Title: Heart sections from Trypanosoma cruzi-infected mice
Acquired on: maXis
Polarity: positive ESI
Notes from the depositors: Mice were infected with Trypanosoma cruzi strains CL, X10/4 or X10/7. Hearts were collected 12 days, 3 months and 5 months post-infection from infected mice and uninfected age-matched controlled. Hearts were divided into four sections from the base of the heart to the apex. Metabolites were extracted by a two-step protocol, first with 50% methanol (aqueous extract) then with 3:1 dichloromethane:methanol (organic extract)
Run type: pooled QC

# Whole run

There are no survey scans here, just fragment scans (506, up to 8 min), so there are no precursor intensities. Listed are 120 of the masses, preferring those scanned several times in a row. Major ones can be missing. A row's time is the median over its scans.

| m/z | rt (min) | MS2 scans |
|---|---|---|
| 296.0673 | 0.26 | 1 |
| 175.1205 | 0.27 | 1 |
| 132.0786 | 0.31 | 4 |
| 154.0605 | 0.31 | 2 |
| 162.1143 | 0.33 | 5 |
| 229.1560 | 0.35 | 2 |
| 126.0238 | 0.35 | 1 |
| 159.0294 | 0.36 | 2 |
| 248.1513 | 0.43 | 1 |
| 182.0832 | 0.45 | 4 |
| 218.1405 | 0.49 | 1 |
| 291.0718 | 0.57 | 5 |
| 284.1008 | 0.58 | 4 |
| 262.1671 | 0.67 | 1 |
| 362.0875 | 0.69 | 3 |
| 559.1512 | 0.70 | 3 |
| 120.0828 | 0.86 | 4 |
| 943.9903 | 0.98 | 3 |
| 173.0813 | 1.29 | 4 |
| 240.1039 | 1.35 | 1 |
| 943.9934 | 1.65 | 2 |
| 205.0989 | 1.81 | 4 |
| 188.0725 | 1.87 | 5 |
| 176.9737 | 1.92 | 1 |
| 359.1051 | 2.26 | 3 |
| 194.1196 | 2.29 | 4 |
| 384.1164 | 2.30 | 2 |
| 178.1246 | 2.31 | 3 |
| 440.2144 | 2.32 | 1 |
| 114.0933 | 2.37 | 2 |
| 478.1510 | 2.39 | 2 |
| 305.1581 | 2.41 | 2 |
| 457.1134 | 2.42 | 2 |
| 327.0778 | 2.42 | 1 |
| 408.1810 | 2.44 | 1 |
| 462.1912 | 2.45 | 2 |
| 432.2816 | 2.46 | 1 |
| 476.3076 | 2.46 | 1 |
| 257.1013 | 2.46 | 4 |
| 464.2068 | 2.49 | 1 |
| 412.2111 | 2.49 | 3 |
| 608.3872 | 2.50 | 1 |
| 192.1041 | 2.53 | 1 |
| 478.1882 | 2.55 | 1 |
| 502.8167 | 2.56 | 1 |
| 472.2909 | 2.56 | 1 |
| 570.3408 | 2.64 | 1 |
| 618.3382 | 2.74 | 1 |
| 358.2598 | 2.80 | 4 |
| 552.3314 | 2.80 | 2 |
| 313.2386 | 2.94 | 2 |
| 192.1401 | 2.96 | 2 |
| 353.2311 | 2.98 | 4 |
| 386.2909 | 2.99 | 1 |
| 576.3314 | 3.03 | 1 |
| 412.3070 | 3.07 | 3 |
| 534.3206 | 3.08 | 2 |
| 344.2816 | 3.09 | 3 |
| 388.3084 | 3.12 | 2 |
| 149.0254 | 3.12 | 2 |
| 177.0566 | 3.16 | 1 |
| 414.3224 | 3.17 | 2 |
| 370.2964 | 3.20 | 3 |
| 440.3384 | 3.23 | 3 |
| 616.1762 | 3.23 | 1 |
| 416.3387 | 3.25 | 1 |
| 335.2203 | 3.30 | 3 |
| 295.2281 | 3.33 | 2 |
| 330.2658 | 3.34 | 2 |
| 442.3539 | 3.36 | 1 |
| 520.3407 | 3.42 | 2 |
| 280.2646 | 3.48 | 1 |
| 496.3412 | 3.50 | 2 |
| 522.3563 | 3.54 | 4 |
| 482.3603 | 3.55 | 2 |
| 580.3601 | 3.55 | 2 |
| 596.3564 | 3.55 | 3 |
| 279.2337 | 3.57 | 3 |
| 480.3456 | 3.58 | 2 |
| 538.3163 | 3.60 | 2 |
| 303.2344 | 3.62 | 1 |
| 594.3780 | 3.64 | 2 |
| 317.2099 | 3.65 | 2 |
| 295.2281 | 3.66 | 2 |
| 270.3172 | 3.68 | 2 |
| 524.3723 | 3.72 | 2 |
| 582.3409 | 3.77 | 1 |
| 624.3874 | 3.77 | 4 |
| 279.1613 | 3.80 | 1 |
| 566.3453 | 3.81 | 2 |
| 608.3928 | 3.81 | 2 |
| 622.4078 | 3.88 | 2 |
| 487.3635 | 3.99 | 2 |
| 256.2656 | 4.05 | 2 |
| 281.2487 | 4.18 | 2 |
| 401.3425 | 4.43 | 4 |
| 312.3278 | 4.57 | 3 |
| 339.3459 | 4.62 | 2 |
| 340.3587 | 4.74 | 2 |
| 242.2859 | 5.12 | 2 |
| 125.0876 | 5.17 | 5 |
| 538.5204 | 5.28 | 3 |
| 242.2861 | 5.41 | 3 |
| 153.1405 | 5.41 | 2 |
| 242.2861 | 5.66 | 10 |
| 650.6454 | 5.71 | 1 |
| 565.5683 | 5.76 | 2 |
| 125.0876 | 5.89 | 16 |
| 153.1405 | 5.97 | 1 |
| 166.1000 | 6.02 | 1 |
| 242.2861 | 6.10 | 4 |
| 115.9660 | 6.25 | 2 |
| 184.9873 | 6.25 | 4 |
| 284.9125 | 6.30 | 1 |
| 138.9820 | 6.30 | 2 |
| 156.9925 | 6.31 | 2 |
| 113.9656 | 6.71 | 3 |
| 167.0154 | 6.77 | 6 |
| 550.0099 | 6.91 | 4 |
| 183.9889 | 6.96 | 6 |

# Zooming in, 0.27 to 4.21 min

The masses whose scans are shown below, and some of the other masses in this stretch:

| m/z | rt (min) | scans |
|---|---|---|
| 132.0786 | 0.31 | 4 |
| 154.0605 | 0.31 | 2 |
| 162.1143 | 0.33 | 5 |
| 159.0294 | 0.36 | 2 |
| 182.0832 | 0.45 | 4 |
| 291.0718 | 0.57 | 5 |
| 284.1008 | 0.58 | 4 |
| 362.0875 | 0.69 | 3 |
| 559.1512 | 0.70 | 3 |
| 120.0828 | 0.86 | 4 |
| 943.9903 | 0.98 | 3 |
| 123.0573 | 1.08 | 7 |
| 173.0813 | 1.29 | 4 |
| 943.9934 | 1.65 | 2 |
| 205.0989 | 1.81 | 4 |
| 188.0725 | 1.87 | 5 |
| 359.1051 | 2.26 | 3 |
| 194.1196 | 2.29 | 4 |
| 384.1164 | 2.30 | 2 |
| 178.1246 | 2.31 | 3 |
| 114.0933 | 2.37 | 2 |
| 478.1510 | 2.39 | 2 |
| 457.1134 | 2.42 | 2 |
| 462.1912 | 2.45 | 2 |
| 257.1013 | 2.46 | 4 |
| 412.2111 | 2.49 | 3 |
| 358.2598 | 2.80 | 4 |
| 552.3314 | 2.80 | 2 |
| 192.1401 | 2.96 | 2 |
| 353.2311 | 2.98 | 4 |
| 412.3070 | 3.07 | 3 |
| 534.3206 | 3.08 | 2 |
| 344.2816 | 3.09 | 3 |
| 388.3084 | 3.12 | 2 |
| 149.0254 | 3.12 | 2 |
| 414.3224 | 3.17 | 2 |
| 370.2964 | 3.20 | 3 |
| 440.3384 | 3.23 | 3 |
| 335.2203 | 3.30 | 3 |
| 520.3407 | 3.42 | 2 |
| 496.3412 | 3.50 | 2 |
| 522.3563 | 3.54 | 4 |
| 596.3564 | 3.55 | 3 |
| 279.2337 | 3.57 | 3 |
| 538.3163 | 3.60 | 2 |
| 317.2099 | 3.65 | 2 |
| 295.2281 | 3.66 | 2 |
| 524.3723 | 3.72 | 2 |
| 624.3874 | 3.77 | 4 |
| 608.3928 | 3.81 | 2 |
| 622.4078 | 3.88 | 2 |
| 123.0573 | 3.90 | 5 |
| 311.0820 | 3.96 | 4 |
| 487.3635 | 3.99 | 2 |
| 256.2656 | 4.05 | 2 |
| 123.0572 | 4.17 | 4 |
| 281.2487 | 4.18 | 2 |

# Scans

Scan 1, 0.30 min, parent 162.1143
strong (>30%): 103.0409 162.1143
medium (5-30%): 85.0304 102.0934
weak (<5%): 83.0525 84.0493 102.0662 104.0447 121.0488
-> Ion formula C7H16NO3+; adduct and structure open. Confidence 1.00. Class: Organonitrogen compounds.
Peak assignments:
- 85.0304 C4H5O2+
- 103.0409 C4H7O3+ (loss of C3H9N)
- 162.1143 C7H16NO3+ precursor

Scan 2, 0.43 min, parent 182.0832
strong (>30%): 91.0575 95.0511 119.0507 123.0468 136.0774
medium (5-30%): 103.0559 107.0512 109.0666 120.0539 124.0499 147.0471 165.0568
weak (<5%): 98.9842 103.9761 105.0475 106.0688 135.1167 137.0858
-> Level 2: Tyrosine | C9H11NO3 | [M+H]+ | NC(Cc1ccc(O)cc1)C(=O)O. Class: Organic acids and derivatives > Carboxylic acids and derivatives.
Peak assignments:
- 95.0511 C6H7O+ (piece *c1ccc(O)cc1)
- 103.0559 C8H7+ (loss of CH5NO3)
- 109.0666 C7H9O+ (piece *Cc1ccc(O)cc1)
- 119.0507 C8H7O+ (loss of CH5NO2)
- 136.0774 C8H10NO+ tyrosine immonium

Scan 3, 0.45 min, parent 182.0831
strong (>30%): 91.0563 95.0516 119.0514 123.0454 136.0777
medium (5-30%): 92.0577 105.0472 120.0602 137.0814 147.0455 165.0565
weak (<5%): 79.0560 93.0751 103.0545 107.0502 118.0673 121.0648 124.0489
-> [M+H]+ of Tyrosine (C9H11NO3); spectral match. NC(Cc1ccc(O)cc1)C(=O)O. (Organic acids and derivatives / Carboxylic acids and derivatives).
Peak assignments:
- 103.0545 C8H7+ (loss of CH5NO3)
- 123.0454 C7H7O2+ (loss of C2H5NO)
- 136.0777 C8H10NO+ tyrosine immonium
- 147.0455 C9H7O2+ (loss of H2O + NH3)
- 165.0565 C9H9O3+ (loss of NH3)

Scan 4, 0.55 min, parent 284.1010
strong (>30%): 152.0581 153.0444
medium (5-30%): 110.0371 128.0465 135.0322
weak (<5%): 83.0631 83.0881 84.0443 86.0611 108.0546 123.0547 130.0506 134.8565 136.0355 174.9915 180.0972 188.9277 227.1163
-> Likely formula C10H13N5O5 ([M+H]+, ion C10H14N5O5+). Confidence 0.97. Class: Purine nucleosides.
Peak assignments:
- 128.0465 C4H6N3O2+
Structure candidates for C10H13N5O5 [M+H]+, most likely first:
- 42% Guanosine, Nc1nc2c(ncn2C2OC(CO)C(O)C2O)c(=O)[nH]1
- 58% none of these

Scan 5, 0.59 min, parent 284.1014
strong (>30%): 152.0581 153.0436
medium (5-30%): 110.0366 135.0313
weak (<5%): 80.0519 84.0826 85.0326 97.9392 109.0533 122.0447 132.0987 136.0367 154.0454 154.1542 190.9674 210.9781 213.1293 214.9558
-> Likely formula C10H13N5O5 ([M+H]+, ion C10H14N5O5+). Confidence 0.97. Class: Purine nucleosides.
Peak assignments:
- 135.0313 C5H3N4O+
Structure candidates for C10H13N5O5 [M+H]+, most likely first:
- 42% Guanosine, Nc1nc2c(ncn2C2OC(CO)C(O)C2O)c(=O)[nH]1
- 58% none of these

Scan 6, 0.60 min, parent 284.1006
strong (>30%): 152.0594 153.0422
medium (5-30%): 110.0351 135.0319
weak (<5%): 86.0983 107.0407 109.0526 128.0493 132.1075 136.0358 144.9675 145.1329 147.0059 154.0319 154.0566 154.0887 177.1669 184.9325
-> Likely formula C10H13N5O5 ([M+H]+, ion C10H14N5O5+). Confidence 0.98. Class: Purine nucleosides.
Peak assignments:
- 110.0351 C4H4N3O+
Structure candidates for C10H13N5O5 [M+H]+, most likely first:
- 43% Guanosine, Nc1nc2c(ncn2C2OC(CO)C(O)C2O)c(=O)[nH]1
- 57% none of these

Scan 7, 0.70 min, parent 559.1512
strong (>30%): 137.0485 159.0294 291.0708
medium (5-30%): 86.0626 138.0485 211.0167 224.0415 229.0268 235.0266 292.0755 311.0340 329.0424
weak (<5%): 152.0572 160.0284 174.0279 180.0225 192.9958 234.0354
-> Ion formula C20H24N8NaO10+; adduct and structure open. Confidence 0.99. Class: Purine nucleosides.

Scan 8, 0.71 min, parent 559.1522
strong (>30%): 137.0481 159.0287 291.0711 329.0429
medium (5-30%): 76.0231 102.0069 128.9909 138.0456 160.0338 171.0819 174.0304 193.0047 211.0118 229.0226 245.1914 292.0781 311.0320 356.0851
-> Ion formula C20H24N8NaO10+; adduct and structure open. Confidence 0.99. Class: Purine nucleosides.
Peak assignments:
- 102.0069 C3HN3Na+
- 193.0047 C2H6N2NaO7+

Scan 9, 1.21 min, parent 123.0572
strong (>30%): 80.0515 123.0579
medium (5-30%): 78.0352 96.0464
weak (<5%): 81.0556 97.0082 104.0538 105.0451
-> Nicotinamide, C6H6N2O, [M+H]+, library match (level 2). SMILES NC(=O)c1cccnc1 The isomer Isonicotinamide (NC(=O)c1ccncc1) fits about as well. Compound class: Organoheterocyclic compounds / Pyridines and derivatives.
Peak assignments:
- 78.0352 C5H4N+ (loss of CH3NO)
- 96.0464 C5H6NO+ (loss of HCN)

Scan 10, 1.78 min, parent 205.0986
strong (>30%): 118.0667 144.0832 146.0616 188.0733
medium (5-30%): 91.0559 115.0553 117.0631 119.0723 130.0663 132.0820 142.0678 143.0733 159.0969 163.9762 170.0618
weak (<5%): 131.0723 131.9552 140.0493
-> [M+H]+ of Tryptophan (C11H12N2O2); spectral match. NC(Cc1c[nH]c2ccccc12)C(=O)O. (Indoles and derivatives).
Peak assignments:
- 91.0559 C7H7+
- 115.0553 C9H7+ (loss of C2H6N2O2)
- 118.0667 C8H8N+ (piece *c1c[nH]c2ccccc12)
- 130.0663 C9H8N+ indolylmethyl (quinolinium)
- 132.0820 C9H10N+ (piece *Cc1c[nH]c2ccccc12)
- 146.0616 C9H8NO+ (loss of C2H5NO)
- 170.0618 C11H8NO+ (loss of H2O + NH3)

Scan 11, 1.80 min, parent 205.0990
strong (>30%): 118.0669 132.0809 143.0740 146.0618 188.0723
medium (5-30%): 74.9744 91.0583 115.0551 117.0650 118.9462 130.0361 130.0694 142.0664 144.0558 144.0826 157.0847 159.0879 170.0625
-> Neutral formula C11H12N2O2 ([M+H]+); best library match Tryptophan, SMILES c1ccc2c(CC(N)C(=O)O)c[nH]c2c1. Compound class: Organoheterocyclic compounds / Indoles and derivatives.
Peak assignments:
- 115.0551 C9H7+ (loss of C2H6N2O2)
- 117.0650 C4H9N2O2+ (loss of C7H4)
- 118.0669 C8H8N+ (piece *c1c[nH]c2ccccc12)
- 132.0809 C9H10N+ (piece *Cc1c[nH]c2ccccc12)
- 142.0664 C10H8N+ (loss of CH5NO2)
- 144.0826 C10H10N+ (loss of CH3NO2)
- 146.0618 C9H8NO+ (loss of C2H5NO)
- 188.0723 C11H10NO2+ (loss of NH3)

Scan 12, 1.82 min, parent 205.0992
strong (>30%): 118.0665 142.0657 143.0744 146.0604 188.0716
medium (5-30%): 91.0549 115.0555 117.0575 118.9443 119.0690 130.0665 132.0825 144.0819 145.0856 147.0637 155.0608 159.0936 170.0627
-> Ion formula C11H13N2O2+; adduct and structure open. Confidence 0.92. Class: Indoles and derivatives.
Peak assignments:
- 91.0549 C7H7+
- 115.0555 C9H7+ (loss of C2H6N2O2)
- 118.0665 C8H8N+ (loss of C3H5NO2)
- 130.0665 C9H8N+ (loss of C2H5NO2)
- 132.0825 C9H10N+ (loss of C2H3NO2)
- 142.0657 C10H8N+ (loss of CH5NO2)
- 144.0819 C10H10N+ (loss of CH3NO2)
- 146.0604 C9H8NO+ (loss of C2H5NO)
- 155.0608 C10H7N2+
- 159.0936 C10H11N2+ (loss of CH2O2)
- 188.0716 C11H10NO2+ (loss of NH3)
Structure candidates for C11H12N2O2 [M+H]+, most likely first:
- 23% Tryptophan, NC(Cc1c[nH]c2ccccc12)C(=O)O
- 77% none of these

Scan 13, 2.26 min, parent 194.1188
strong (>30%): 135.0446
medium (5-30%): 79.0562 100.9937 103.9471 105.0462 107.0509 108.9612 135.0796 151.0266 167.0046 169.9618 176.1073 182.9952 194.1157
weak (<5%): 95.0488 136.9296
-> Ion formula C11H16NO2+; adduct and structure open. Confidence 0.99.
Peak assignments:
- 79.0562 C6H7+
- 95.0488 C6H7O+ (loss of C5H9NO)
- 107.0509 C7H7O+ (loss of C4H9NO)
- 135.0446 C8H7O2+ (loss of C3H9N)
- 135.0796 C9H11O+ (loss of C2H5NO)
- 176.1073 C11H14NO+ (loss of H2O)
- 194.1157 C11H16NO2+ precursor

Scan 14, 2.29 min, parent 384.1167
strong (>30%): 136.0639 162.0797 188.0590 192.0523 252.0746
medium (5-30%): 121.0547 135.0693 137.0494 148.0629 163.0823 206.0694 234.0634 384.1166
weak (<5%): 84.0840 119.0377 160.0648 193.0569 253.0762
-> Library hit: S-N6-succinyladenosine; C14H17N5O8; [M+H]+; N(c1ncnc2c1ncn2C1OC(CO)C(O)C1O)C(CC(=O)O)C(=O)O. (Purine nucleosides).
Peak assignments:
- 148.0629 C6H6N5+
- 252.0746 C9H10N5O4+ (piece *n1cnc2c(NC(CC(=O)O)C(=O)O)ncnc21)
- 384.1166 C14H18N5O8+ precursor

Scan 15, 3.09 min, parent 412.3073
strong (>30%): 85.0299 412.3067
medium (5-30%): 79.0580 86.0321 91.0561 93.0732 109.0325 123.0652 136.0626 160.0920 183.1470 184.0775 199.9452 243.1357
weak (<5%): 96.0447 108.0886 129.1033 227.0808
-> Ion formula C23H42NO5+; adduct and structure open. Confidence 0.91. Class: Fatty Acyls.
Peak assignments:
- 85.0299 C4H5O2+
- 91.0561 C7H7+
- 96.0447 C5H6NO+
- 123.0652 C4H11O4+
- 184.0775 C12H10NO+
- 412.3067 C23H42NO5+ precursor

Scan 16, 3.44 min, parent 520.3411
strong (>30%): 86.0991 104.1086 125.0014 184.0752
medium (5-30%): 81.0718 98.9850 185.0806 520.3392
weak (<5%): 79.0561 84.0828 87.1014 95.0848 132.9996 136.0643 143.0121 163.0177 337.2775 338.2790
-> Fragments are those of a lysophosphatidylcholine. Mass fits LPC 18:2, C26H50NO7P, as [M+H]+. The chain is known only by its carbons and double bonds.
Peak assignments:
- 81.0718 C6H9+
- 98.9850 H4O4P+
- 104.1086 C5H14NO+
- 125.0014 C2H6O4P+
- 520.3392 C26H51NO7P+ precursor

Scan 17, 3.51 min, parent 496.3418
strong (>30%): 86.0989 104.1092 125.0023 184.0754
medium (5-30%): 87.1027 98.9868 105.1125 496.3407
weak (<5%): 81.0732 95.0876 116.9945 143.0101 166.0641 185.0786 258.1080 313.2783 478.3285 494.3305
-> Lipid LPC 16:0 (C24H51NO7P, [M]+), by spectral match. Belongs to lysophosphatidylcholine.
Peak assignments:
- 258.1080 C8H21NO6P+
- 478.3285 C24H49NO6P+ (loss of H2O)
- 496.3407 C24H51NO7P+ precursor

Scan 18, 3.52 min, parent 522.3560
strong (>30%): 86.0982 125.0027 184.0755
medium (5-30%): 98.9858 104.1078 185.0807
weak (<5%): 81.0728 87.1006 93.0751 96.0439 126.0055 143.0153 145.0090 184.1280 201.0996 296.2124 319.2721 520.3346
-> LPC 18:1, C26H52NO7P, [M+H]+; lysophosphatidylcholine by its class-specific fragments. Double-bond position and branching are not determined.
Peak assignments:
- 86.0982 C5H12N+
- 98.9858 H4O4P+
- 104.1078 C5H14NO+

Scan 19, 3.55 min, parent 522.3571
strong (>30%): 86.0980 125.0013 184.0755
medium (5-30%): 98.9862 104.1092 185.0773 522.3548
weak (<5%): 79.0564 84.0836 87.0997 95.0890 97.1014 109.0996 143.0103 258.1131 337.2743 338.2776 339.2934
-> Ion formula C26H53NO7P+; adduct and structure open. Confidence 1.00. Class: Glycerophospholipids.
Peak assignments:
- 86.0980 C5H12N+
- 125.0013 C2H6O4P+
- 522.3548 C26H53NO7P+ precursor

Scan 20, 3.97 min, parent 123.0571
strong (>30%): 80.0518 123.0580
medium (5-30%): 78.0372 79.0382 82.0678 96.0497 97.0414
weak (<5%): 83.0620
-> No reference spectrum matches. No formula scored well. Mass differences fit HNCO to 80.0518. By mass alone: 97.0414 C4H5N2O+.

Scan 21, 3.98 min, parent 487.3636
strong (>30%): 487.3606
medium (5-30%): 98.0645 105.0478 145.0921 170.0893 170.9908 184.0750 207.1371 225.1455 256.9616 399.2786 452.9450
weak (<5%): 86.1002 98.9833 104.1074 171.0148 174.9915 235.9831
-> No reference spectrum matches. No formula scored well. By mass alone: 104.1074 C5H14NO+. Possible markers: 104.1074 (choline).

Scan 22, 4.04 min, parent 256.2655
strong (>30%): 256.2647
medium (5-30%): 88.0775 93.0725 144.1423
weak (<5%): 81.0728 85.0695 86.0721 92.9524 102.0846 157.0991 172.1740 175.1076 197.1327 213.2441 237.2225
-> Tentative composition C16H34NO+. This scan alone may not settle the call.

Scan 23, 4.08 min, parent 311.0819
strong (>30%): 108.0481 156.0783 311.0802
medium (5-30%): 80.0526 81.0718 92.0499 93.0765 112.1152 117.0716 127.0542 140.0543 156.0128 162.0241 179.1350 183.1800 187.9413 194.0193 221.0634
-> [M+H]+ of C12H14N4O4S; best candidate, uncertain: Sulfadimethoxine, COc1cc(NS(=O)(=O)c2ccc(N)cc2)nc(OC)n1. Confidence 0.58. Class: Benzene and substituted derivatives.
Peak assignments:
- 81.0718 C6H9+
- 92.0499 C6H6N+
- 108.0481 C3H10NOS+
- 127.0542 C10H7+
- 156.0128 C6H6NO2S+
- 194.0193 C7H4N3O4+
- 311.0802 C12H15N4O4S+ precursor
Structure candidates for C12H14N4O4S [M+H]+, most likely first:
- 58% Sulfadimethoxine, COc1cc(NS(=O)(=O)c2ccc(N)cc2)nc(OC)n1
- 11% Sulfadoxine, COc1ncnc(NS(=O)(=O)c2ccc(N)cc2)c1OC
- 5% sulphamoprine, COc1cc(OC)nc(NS(=O)(=O)c2ccc(N)cc2)n1
- 26% none of these

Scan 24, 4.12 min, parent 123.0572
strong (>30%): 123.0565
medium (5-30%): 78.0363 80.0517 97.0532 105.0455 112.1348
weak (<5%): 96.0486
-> Ion formula C6H7N2O+; adduct and structure open. This scan alone may not settle the call.

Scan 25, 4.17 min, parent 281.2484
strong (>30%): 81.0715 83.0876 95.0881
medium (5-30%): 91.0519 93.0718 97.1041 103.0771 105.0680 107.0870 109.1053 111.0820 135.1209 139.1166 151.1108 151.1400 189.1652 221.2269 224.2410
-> Likely formula C18H32O2 ([M+H]+, ion C18H33O2+). Some main peaks are unassigned, so the spectrum may be mixed.

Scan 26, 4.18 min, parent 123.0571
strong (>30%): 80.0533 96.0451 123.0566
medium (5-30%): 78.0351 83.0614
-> [M+H]+ of C6H6N2O, probably Nicotinamide, NC(=O)c1cccnc1. This scan alone may not settle the call. Confidence 0.77.
Peak assignments:
- 78.0351 C5H4N+ (loss of CH3NO)
- 96.0451 C5H6NO+ (loss of HCN)
- 123.0566 C6H7N2O+ precursor
Structure candidates for C6H6N2O [M+H]+, most likely first:
- 77% Nicotinamide, NC(=O)c1cccnc1
- 23% none of these

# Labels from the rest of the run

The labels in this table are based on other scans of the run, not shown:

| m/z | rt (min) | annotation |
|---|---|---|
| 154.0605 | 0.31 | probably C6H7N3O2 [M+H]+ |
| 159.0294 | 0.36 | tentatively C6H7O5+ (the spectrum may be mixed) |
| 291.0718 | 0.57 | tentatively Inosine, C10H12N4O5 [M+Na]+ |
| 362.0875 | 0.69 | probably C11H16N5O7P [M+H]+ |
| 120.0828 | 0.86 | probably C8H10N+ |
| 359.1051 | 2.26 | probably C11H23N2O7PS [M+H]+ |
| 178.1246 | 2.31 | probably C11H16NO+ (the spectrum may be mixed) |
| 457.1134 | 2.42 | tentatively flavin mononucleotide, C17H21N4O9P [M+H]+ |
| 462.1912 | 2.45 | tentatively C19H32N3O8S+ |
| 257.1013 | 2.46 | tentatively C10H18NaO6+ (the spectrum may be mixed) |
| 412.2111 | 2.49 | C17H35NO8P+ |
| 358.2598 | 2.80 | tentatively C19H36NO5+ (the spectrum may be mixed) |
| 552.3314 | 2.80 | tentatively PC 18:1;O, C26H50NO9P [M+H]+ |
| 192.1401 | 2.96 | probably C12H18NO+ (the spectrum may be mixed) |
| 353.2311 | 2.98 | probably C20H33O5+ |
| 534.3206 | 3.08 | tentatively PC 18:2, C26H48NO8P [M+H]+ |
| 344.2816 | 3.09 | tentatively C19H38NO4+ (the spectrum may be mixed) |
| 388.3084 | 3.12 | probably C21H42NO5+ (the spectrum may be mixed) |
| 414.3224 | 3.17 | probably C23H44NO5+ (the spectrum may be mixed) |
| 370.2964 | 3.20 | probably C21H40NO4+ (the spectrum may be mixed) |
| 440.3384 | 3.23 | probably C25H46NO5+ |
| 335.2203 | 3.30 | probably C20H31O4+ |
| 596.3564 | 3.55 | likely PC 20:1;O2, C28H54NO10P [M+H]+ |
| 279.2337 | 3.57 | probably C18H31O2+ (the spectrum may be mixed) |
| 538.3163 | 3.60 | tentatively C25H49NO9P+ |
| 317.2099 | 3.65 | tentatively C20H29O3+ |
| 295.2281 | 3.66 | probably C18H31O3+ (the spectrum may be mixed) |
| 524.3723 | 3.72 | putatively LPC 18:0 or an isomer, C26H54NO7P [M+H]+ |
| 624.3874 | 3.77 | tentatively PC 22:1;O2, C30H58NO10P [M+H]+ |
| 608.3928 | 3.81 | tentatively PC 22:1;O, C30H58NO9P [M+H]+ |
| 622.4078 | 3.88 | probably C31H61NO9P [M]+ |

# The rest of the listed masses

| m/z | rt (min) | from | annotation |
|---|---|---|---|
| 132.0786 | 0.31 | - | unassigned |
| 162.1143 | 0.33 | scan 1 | C7H16NO3+ |
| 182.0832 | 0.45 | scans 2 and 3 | putatively Tyrosine, C9H11NO3 [M+H]+ |
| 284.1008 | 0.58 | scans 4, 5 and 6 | probably C10H13N5O5 [M+H]+ |
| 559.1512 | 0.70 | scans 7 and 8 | C20H24N8NaO10+ |
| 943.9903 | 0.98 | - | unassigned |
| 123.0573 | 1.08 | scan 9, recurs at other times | putatively Nicotinamide or an isomer, C6H6N2O [M+H]+ (perhaps background, or a peak's tail) |
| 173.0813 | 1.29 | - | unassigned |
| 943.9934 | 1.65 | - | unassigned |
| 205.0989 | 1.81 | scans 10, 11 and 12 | putatively Tryptophan, C11H12N2O2 [M+H]+ |
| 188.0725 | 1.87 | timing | probably [M+H-NH3]+ of the molecule that gives 205.0989 (putatively Tryptophan) |
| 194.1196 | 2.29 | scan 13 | C11H16NO2+ |
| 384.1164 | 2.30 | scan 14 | putatively S-N6-succinyladenosine, C14H17N5O8 [M+H]+ |
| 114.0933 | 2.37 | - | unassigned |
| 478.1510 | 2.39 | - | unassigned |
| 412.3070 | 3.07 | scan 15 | C23H42NO5+ |
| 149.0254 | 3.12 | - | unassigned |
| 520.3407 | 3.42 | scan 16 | LPC 18:2, C26H50NO7P [M+H]+ |
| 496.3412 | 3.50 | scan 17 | putatively LPC 16:0, C24H51NO7P [M]+ |
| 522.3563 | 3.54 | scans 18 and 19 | LPC 18:1, C26H52NO7P [M+H]+ |
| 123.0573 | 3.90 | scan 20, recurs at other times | unassigned (perhaps background, or a peak's tail) |
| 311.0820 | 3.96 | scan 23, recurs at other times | tentatively Sulfadimethoxine, C12H14N4O4S [M+H]+, often an added standard (perhaps background, or a peak's tail) |
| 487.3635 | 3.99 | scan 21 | unassigned |
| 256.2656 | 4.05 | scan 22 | tentatively C16H34NO+ |
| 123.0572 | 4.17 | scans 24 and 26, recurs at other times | likely Nicotinamide, C6H6N2O [M+H]+ (perhaps background, or a peak's tail) |
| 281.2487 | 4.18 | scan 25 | probably C18H32O2 [M+H]+ (the spectrum may be mixed) |

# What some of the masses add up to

- At 1.81 min, 2 masses probably come from one molecule, putatively Tryptophan (C11H12N2O2): 205.0989 [M+H]+ and 188.0725 [M+H-NH3]+.